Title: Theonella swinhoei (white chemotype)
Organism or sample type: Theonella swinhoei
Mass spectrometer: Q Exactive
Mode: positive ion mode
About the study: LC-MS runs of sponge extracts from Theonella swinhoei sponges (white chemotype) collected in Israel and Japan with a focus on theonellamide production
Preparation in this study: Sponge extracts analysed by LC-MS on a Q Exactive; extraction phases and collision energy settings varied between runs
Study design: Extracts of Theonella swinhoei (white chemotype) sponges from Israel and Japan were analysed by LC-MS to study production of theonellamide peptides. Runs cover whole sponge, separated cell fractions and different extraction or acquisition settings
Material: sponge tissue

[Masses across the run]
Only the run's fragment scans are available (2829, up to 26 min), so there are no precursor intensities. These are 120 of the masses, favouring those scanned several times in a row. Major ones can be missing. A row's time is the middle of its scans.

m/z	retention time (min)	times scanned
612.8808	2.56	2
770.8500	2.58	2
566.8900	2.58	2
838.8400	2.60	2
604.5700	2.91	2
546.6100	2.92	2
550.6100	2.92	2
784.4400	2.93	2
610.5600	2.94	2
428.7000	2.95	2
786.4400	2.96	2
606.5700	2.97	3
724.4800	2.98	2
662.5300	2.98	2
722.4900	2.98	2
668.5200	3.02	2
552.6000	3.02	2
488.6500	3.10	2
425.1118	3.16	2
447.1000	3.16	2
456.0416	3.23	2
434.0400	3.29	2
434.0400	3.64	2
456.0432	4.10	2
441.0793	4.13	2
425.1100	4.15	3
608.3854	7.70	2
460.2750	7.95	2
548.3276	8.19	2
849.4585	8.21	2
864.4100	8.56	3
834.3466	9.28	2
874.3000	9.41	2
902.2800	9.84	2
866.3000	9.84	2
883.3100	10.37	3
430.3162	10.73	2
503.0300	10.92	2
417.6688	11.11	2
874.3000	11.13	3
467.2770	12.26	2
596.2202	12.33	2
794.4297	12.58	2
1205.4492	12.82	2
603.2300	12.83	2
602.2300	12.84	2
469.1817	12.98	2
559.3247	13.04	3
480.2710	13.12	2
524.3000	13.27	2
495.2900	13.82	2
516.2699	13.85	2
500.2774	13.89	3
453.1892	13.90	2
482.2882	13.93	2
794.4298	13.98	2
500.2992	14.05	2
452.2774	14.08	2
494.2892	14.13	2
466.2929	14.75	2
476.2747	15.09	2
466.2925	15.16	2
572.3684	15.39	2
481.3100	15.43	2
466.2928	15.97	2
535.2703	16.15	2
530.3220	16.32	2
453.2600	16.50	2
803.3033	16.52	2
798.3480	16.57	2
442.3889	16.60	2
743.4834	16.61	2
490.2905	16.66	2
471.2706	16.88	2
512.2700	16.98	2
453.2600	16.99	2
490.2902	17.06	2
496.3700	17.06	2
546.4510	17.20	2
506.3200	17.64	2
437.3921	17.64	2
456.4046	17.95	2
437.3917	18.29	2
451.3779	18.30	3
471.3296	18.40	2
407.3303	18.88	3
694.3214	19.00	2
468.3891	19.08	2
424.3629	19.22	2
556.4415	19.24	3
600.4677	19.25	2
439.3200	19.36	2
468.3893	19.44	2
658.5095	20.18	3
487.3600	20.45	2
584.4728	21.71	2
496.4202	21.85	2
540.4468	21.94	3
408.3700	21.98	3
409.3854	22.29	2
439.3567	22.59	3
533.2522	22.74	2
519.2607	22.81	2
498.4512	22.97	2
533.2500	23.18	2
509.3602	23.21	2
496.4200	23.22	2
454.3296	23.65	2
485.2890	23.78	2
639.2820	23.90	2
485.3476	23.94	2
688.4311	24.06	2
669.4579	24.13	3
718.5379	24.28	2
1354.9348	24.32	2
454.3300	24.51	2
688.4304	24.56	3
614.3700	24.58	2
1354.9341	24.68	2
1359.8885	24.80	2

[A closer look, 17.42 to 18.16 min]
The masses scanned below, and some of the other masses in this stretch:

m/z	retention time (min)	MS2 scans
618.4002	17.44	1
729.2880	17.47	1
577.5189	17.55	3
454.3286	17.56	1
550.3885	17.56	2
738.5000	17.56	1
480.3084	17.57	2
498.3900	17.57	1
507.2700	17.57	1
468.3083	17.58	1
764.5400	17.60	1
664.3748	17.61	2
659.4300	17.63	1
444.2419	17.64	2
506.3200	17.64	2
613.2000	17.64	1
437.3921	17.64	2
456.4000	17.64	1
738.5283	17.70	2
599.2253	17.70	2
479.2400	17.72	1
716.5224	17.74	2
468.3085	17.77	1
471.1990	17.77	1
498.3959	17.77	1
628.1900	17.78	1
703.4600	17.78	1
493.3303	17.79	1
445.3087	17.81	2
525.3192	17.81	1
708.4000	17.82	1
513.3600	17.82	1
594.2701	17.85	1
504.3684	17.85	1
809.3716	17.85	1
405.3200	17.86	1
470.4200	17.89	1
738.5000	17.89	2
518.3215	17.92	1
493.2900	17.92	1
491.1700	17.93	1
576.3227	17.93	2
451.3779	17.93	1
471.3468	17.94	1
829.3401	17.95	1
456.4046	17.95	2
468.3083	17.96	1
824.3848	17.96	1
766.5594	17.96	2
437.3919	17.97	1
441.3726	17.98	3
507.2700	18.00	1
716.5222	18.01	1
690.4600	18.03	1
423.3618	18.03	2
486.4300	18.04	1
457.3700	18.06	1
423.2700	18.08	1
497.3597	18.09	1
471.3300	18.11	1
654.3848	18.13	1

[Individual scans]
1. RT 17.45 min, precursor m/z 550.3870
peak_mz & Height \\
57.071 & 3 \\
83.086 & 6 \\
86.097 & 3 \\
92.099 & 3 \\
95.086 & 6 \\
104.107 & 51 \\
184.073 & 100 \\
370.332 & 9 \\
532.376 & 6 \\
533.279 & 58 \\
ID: lysophosphatidylcholine; LPC 20:1; C28H56NO7P; [M+H]+.
Peak assignments:
532.376 C28H55NO6P+ loss of H2O
370.332 C22H44NO3+
184.073 C5H15NO4P+
104.107 C5H14NO+
95.086 C7H11+
83.086 C6H11+

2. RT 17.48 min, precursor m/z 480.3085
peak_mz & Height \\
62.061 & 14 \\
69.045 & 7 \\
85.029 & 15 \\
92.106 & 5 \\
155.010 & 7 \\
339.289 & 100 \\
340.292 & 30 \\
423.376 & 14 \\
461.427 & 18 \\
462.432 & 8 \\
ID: Fragments are those of a lysophosphatidylethanolamine. Mass fits LPE 18:1, C23H46NO7P, as [M+H]+.
Peak assignments:
155.010 C3H8O5P+
85.029 C4H5O2+
62.061 C2H8NO+

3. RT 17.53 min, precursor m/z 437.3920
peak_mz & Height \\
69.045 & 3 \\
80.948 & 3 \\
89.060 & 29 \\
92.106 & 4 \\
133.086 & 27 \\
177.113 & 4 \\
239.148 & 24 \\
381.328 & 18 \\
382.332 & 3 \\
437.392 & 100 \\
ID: Low-mass fragments fit 133.086 C6H13O3+, 89.060 C4H9O2+, 69.045 C3H5N2+. No confident formula. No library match.

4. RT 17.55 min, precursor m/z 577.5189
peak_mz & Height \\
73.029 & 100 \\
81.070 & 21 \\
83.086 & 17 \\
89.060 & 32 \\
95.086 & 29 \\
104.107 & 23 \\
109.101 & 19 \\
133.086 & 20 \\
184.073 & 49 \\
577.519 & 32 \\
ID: Low-mass fragments fit 133.086 C6H13O3+, 109.101 C8H13+, 104.107 C5H14NO+, 95.086 C7H11+, 89.060 C4H9O2+, 83.086 C6H11+, 81.070 C6H9+, 73.029 C3H5O2+. No confident formula. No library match.

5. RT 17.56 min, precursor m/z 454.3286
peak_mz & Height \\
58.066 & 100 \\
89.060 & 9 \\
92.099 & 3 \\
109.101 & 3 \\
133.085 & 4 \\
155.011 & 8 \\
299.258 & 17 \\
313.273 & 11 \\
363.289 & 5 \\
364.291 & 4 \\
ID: Low-mass fragments fit 89.060 C4H9O2+, 58.066 C3H8N+. No confident formula. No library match.

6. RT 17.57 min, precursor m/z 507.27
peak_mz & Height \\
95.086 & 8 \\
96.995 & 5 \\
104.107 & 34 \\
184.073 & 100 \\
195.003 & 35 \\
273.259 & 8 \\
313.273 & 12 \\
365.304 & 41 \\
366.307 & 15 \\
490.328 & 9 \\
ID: Low-mass fragments fit 104.107 C5H14NO+, 95.086 C7H11+. No confident formula. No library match.

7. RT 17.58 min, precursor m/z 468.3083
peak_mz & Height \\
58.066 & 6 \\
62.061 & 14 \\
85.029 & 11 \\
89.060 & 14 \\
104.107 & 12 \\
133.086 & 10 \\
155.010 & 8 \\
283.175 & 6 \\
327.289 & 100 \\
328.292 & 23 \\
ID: Level 3: LPE 17:0 | C22H46NO7P | [M+H]+. Branching and the place of the chain on the backbone are not determined.
Peak assignments:
155.010 C3H8O5P+
133.086 C6H13O3+
89.060 C4H9O2+
85.029 C4H5O2+
62.061 C2H8NO+
58.066 C3H8N+

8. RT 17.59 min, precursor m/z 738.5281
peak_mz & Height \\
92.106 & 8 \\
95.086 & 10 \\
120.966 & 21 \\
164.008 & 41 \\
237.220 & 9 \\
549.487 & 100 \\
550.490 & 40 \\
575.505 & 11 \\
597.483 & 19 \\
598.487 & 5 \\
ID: Fragments are those of a phosphatidylglycerol (or its isomer BMP). Mass fits PG 32:1, C38H73O10P, as [M+NH4]+.
Peak assignments:
575.505 C37H67O4+
95.086 C7H11+

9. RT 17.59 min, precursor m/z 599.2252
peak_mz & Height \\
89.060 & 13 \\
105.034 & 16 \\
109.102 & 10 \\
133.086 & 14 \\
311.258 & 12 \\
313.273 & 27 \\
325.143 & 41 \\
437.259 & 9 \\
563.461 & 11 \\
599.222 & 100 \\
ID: Low-mass fragments fit 133.086 C6H13O3+, 109.102 C8H13+, 89.060 C4H9O2+. No confident formula. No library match.

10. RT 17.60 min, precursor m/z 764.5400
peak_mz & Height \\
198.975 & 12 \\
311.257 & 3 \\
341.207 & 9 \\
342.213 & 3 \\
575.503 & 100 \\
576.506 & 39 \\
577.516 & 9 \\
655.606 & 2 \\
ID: Fragments are those of a phosphatidylglycerol (or its isomer BMP). Mass fits PG 34:2, C40H75O10P, as [M+NH4]+.

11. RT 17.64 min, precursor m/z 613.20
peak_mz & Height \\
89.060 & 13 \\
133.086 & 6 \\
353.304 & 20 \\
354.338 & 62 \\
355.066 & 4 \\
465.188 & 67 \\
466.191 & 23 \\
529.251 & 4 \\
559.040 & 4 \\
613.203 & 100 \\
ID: Low-mass fragments fit 133.086 C6H13O3+, 89.060 C4H9O2+. No confident formula. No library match.

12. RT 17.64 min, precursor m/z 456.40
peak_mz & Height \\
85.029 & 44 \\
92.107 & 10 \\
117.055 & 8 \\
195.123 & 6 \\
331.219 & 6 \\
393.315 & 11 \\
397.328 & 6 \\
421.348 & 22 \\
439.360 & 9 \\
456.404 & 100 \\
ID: Low-mass fragments fit 117.055 C5H9O3+, 85.029 C4H5O2+. No confident formula. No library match.

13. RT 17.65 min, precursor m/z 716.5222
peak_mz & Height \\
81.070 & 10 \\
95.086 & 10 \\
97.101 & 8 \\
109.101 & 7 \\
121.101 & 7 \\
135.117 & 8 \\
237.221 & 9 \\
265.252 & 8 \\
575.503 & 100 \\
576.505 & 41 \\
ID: Fragments are those of a phosphatidylethanolamine. Mass fits PE 34:2, C39H74NO8P, as [M+H]+.
Peak assignments:
135.117 C10H15+
121.101 C9H13+
109.101 C8H13+
97.101 C7H13+
95.086 C7H11+
81.070 C6H9+

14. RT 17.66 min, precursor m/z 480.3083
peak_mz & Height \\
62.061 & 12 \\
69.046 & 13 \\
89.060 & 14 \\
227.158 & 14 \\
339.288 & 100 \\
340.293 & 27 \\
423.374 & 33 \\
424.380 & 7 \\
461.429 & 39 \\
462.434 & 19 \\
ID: [M+H]+ of LPE 18:1, C23H46NO7P (rule-based lipid annotation).
Peak assignments:
89.060 C4H9O2+
62.061 C2H8NO+

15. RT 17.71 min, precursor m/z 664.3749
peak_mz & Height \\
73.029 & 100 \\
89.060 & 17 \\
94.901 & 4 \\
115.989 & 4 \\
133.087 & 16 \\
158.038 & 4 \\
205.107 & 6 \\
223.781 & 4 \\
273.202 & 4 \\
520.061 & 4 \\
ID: Low-mass fragments fit 133.087 C6H13O3+, 89.060 C4H9O2+, 73.029 C3H5O2+. No confident formula. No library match.

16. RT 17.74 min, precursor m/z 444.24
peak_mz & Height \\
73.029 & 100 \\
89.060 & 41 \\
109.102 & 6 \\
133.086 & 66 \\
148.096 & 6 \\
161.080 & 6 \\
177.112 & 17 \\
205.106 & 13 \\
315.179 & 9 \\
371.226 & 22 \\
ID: Low-mass fragments fit 133.086 C6H13O3+, 109.102 C8H13+, 89.060 C4H9O2+, 73.029 C3H5O2+. No confident formula. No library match.

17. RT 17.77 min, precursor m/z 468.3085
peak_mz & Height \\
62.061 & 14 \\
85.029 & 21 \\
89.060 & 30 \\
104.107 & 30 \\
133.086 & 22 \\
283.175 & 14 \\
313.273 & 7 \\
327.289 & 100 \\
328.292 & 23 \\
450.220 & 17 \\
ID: LPE 17:0, C22H46NO7P, [M+H]+; lysophosphatidylethanolamine by its class-specific fragments.
Peak assignments:
133.086 C6H13O3+
89.060 C4H9O2+
85.029 C4H5O2+
62.061 C2H8NO+

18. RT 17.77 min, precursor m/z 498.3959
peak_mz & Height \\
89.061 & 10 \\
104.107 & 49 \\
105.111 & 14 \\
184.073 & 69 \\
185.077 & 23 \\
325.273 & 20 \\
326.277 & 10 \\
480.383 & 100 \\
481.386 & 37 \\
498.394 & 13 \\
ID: Low-mass fragments fit 104.107 C5H14NO+. No confident formula. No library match.

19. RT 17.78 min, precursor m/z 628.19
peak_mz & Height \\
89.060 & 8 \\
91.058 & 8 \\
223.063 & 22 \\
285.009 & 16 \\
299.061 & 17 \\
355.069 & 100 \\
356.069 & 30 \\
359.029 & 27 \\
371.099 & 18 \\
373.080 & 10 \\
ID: Reads as siloxane background ion. (p = 0.95)

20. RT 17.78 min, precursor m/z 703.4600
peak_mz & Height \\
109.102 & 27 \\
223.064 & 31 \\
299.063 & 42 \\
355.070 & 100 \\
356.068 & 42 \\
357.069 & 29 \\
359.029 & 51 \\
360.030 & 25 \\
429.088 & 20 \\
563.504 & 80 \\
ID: Low-mass fragments fit 109.102 C8H13+. No confident formula. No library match.

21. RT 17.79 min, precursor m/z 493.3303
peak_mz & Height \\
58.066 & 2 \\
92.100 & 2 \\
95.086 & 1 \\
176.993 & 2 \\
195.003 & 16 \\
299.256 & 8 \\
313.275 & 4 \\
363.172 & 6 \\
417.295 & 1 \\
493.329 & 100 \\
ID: Low-mass fragments fit 95.086 C7H11+. No confident formula. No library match.

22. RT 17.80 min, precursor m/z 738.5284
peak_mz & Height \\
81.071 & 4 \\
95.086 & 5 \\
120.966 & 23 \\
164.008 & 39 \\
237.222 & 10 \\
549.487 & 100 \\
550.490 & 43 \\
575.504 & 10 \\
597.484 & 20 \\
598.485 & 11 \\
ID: [M+NH4]+ of PG 32:1, C38H73O10P (rule-based lipid annotation).
Peak assignments:
575.504 C37H67O4+
549.487 C35H65O4+
237.222 C16H29O+
95.086 C7H11+
81.071 C6H9+

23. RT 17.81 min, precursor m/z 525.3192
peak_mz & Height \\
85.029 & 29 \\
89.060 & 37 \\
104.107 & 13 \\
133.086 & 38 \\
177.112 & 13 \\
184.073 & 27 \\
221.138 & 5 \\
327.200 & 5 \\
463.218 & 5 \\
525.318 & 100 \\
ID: Low-mass fragments fit 133.086 C6H13O3+, 104.107 C5H14NO+, 89.060 C4H9O2+, 85.029 C4H5O2+. No confident formula. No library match.

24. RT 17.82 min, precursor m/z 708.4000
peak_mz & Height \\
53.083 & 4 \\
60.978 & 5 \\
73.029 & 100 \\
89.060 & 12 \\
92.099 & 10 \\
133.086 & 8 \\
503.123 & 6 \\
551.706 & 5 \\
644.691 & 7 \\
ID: Low-mass fragments fit 133.086 C6H13O3+, 89.060 C4H9O2+, 73.029 C3H5O2+. No confident formula. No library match.

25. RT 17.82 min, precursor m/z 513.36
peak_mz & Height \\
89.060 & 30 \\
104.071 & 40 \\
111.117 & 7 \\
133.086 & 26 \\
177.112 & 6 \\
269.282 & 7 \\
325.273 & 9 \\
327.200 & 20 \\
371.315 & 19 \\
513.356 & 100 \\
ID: Low-mass fragments fit 133.086 C6H13O3+, 111.117 C8H15+, 104.071 C4H10NO2+, 89.060 C4H9O2+. No confident formula. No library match.

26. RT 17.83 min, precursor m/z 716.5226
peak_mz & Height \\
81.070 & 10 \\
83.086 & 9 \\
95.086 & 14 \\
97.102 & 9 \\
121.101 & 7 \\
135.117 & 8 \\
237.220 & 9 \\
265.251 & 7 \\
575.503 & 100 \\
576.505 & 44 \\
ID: phosphatidylethanolamine; PE 34:2; C39H74NO8P; [M+H]+.
Peak assignments:
575.503 C37H67O4+
135.117 C10H15+
121.101 C9H13+
97.102 C7H13+
95.086 C7H11+
83.086 C6H11+
81.070 C6H9+

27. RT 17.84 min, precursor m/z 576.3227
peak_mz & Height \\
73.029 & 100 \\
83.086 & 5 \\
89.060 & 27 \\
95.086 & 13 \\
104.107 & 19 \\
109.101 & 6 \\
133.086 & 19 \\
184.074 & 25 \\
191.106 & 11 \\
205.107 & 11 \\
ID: Low-mass fragments fit 133.086 C6H13O3+, 109.101 C8H13+, 104.107 C5H14NO+, 95.086 C7H11+, 89.060 C4H9O2+, 83.086 C6H11+, 73.029 C3H5O2+. No confident formula. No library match.

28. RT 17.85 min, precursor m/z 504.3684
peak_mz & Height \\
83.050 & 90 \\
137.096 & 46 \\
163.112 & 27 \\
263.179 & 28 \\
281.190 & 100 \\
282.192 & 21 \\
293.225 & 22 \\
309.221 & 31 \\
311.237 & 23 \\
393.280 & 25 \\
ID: Low-mass fragments fit 83.050 C5H7O+. No confident formula. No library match.

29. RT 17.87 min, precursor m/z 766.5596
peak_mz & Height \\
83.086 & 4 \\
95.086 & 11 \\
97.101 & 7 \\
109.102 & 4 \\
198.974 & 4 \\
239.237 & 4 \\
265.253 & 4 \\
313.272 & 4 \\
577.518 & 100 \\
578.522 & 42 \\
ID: Fragments are those of a phosphatidylglycerol (or its isomer BMP). Mass fits PG 34:1, C40H77O10P, as [M+NH4]+. Sum composition; the individual chains are not resolved.
Peak assignments:
97.101 C7H13+
95.086 C7H11+

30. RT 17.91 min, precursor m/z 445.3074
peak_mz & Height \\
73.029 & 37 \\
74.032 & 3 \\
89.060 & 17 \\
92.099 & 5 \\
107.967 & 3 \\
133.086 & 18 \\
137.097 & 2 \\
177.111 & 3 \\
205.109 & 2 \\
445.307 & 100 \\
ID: Low-mass fragments fit 89.060 C4H9O2+, 73.029 C3H5O2+. No confident formula. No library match.

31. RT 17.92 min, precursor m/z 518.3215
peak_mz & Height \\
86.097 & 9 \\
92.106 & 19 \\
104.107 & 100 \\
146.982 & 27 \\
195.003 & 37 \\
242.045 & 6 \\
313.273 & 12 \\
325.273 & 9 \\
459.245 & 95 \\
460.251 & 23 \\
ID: Low-mass fragments fit 104.107 C5H14NO+, 86.097 C5H12N+. No confident formula. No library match.

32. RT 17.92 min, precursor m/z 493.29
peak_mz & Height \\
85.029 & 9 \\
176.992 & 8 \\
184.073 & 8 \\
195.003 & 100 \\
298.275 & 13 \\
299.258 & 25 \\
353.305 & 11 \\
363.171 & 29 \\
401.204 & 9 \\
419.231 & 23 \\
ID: Low-mass fragments fit 85.029 C4H5O2+. No confident formula. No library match.

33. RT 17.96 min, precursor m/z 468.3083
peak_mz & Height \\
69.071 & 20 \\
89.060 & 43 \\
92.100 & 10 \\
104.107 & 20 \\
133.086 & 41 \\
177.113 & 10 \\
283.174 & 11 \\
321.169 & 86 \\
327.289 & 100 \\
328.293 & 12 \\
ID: LPE 17:0, C22H46NO7P, [M+H]+; lysophosphatidylethanolamine by its class-specific fragments.
Peak assignments:
177.113 C8H17O4+
133.086 C6H13O3+
89.060 C4H9O2+
69.071 C5H9+

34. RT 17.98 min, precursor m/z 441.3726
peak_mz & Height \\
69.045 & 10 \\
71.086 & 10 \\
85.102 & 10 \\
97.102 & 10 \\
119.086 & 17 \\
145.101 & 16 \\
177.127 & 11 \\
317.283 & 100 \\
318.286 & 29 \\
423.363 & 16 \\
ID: Low-mass fragments fit 145.101 C11H13+, 119.086 C9H11+, 97.102 C7H13+, 85.102 C6H13+, 71.086 C5H11+, 69.045 C3H5N2+. No confident formula. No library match.

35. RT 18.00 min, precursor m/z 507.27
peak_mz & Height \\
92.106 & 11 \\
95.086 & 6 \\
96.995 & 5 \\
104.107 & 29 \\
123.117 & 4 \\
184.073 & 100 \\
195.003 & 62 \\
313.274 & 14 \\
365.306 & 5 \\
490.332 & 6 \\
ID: Low-mass fragments fit 104.107 C5H14NO+, 95.086 C7H11+. No confident formula. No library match.

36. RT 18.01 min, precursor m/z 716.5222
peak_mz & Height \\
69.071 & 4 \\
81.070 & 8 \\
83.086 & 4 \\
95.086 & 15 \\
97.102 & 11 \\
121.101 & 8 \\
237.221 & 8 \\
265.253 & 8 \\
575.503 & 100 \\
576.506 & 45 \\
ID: [M+H]+ of PE 34:2, C39H74NO8P (rule-based lipid annotation).
Peak assignments:
265.253 C18H33O+
237.221 C16H29O+
121.101 C9H13+
97.102 C7H13+
95.086 C7H11+
83.086 C6H11+
81.070 C6H9+

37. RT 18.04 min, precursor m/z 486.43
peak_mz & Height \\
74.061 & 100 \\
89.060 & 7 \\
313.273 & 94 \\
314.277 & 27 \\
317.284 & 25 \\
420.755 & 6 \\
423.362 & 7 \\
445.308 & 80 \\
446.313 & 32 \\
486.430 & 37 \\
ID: Low-mass fragments fit 89.060 C4H9O2+, 74.061 C3H8NO+. No confident formula. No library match.

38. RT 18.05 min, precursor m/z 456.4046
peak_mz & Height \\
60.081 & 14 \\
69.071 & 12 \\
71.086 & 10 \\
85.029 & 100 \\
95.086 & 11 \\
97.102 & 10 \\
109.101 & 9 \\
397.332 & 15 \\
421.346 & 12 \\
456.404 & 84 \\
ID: CAR 20:0, C27H53NO4, [M+H]+; acylcarnitine by its class-specific fragments.
Peak assignments:
456.404 C27H54NO4+ precursor
397.332 C24H45O4+ loss of C3H9N
109.101 C8H13+
97.102 C7H13+
95.086 C7H11+
85.029 C4H5O2+
71.086 C5H11+
69.071 C5H9+
60.081 C3H10N+

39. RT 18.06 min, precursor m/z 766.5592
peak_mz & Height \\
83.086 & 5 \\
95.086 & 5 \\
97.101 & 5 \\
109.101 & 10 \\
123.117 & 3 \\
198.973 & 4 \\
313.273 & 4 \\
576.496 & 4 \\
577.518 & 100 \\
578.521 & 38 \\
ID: Lipid: PG 34:1 (C40H77O10P, [M+NH4]+).
Peak assignments:
109.101 C8H13+
97.101 C7H13+
95.086 C7H11+
83.086 C6H11+

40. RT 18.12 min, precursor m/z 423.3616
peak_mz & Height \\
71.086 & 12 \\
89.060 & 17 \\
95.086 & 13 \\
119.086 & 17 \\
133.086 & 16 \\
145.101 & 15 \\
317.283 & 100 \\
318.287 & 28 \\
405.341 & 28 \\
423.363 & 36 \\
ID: Low-mass fragments fit 145.101 C11H13+, 119.086 C9H11+, 95.086 C7H11+, 89.060 C4H9O2+, 71.086 C5H11+. No confident formula. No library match.

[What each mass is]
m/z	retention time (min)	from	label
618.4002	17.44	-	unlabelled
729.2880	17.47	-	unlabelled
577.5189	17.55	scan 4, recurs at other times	unlabelled (perhaps background, or a peak's tail)
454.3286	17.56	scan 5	unlabelled
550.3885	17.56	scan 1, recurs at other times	LPC 20:1, C28H56NO7P [M+H]+ (perhaps background, or a peak's tail)
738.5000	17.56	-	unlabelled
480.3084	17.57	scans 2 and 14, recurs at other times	LPE 18:1, C23H46NO7P [M+H]+ (perhaps background, or a peak's tail)
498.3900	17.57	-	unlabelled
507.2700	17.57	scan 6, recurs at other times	unlabelled (perhaps background, or a peak's tail)
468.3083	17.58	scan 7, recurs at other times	LPE 17:0, C22H46NO7P [M+H]+ (perhaps background, or a peak's tail)
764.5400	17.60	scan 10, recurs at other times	PG 34:2 or its isomer BMP, C40H75O10P [M+NH4]+ (perhaps background, or a peak's tail)
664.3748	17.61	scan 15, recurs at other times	unlabelled (perhaps background, or a peak's tail)
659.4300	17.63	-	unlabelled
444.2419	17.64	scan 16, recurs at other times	unlabelled (perhaps background, or a peak's tail)
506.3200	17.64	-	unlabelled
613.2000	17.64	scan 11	unlabelled
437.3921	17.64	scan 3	unlabelled
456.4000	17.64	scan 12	unlabelled
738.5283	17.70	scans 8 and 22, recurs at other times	PG 32:1 or its isomer BMP, C38H73O10P [M+NH4]+ (perhaps background, or a peak's tail)
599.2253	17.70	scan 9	unlabelled
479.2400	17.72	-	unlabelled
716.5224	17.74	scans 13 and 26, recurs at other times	PE 34:2, C39H74NO8P [M+H]+ (perhaps background, or a peak's tail)
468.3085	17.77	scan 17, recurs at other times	LPE 17:0, C22H46NO7P [M+H]+ (perhaps background, or a peak's tail)
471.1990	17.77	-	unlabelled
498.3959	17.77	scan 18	unlabelled
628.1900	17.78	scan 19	probably a siloxane background ion
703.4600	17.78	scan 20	unlabelled
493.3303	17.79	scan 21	unlabelled
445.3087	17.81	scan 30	unlabelled
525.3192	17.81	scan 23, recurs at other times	unlabelled (perhaps background, or a peak's tail)
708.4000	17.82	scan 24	unlabelled
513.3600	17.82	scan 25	unlabelled
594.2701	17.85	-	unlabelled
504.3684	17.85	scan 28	unlabelled
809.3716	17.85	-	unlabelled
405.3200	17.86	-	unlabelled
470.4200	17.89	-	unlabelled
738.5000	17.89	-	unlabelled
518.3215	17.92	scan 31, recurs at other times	unlabelled (perhaps background, or a peak's tail)
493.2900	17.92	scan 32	unlabelled
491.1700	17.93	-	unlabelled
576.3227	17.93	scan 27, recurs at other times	unlabelled (perhaps background, or a peak's tail)
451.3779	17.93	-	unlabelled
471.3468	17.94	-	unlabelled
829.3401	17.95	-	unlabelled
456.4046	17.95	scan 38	CAR 20:0, C27H53NO4 [M+H]+
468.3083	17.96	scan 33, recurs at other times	LPE 17:0, C22H46NO7P [M+H]+ (perhaps background, or a peak's tail)
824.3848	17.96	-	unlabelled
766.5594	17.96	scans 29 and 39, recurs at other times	PG 34:1 or its isomer BMP, C40H77O10P [M+NH4]+ (perhaps background, or a peak's tail)
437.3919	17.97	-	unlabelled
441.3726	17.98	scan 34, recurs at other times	unlabelled (perhaps background, or a peak's tail)
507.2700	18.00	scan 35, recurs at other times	unlabelled (perhaps background, or a peak's tail)
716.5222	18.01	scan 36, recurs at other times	PE 34:2, C39H74NO8P [M+H]+ (perhaps background, or a peak's tail)
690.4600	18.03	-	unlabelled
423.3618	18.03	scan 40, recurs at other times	unlabelled (perhaps background, or a peak's tail)
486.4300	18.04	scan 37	unlabelled
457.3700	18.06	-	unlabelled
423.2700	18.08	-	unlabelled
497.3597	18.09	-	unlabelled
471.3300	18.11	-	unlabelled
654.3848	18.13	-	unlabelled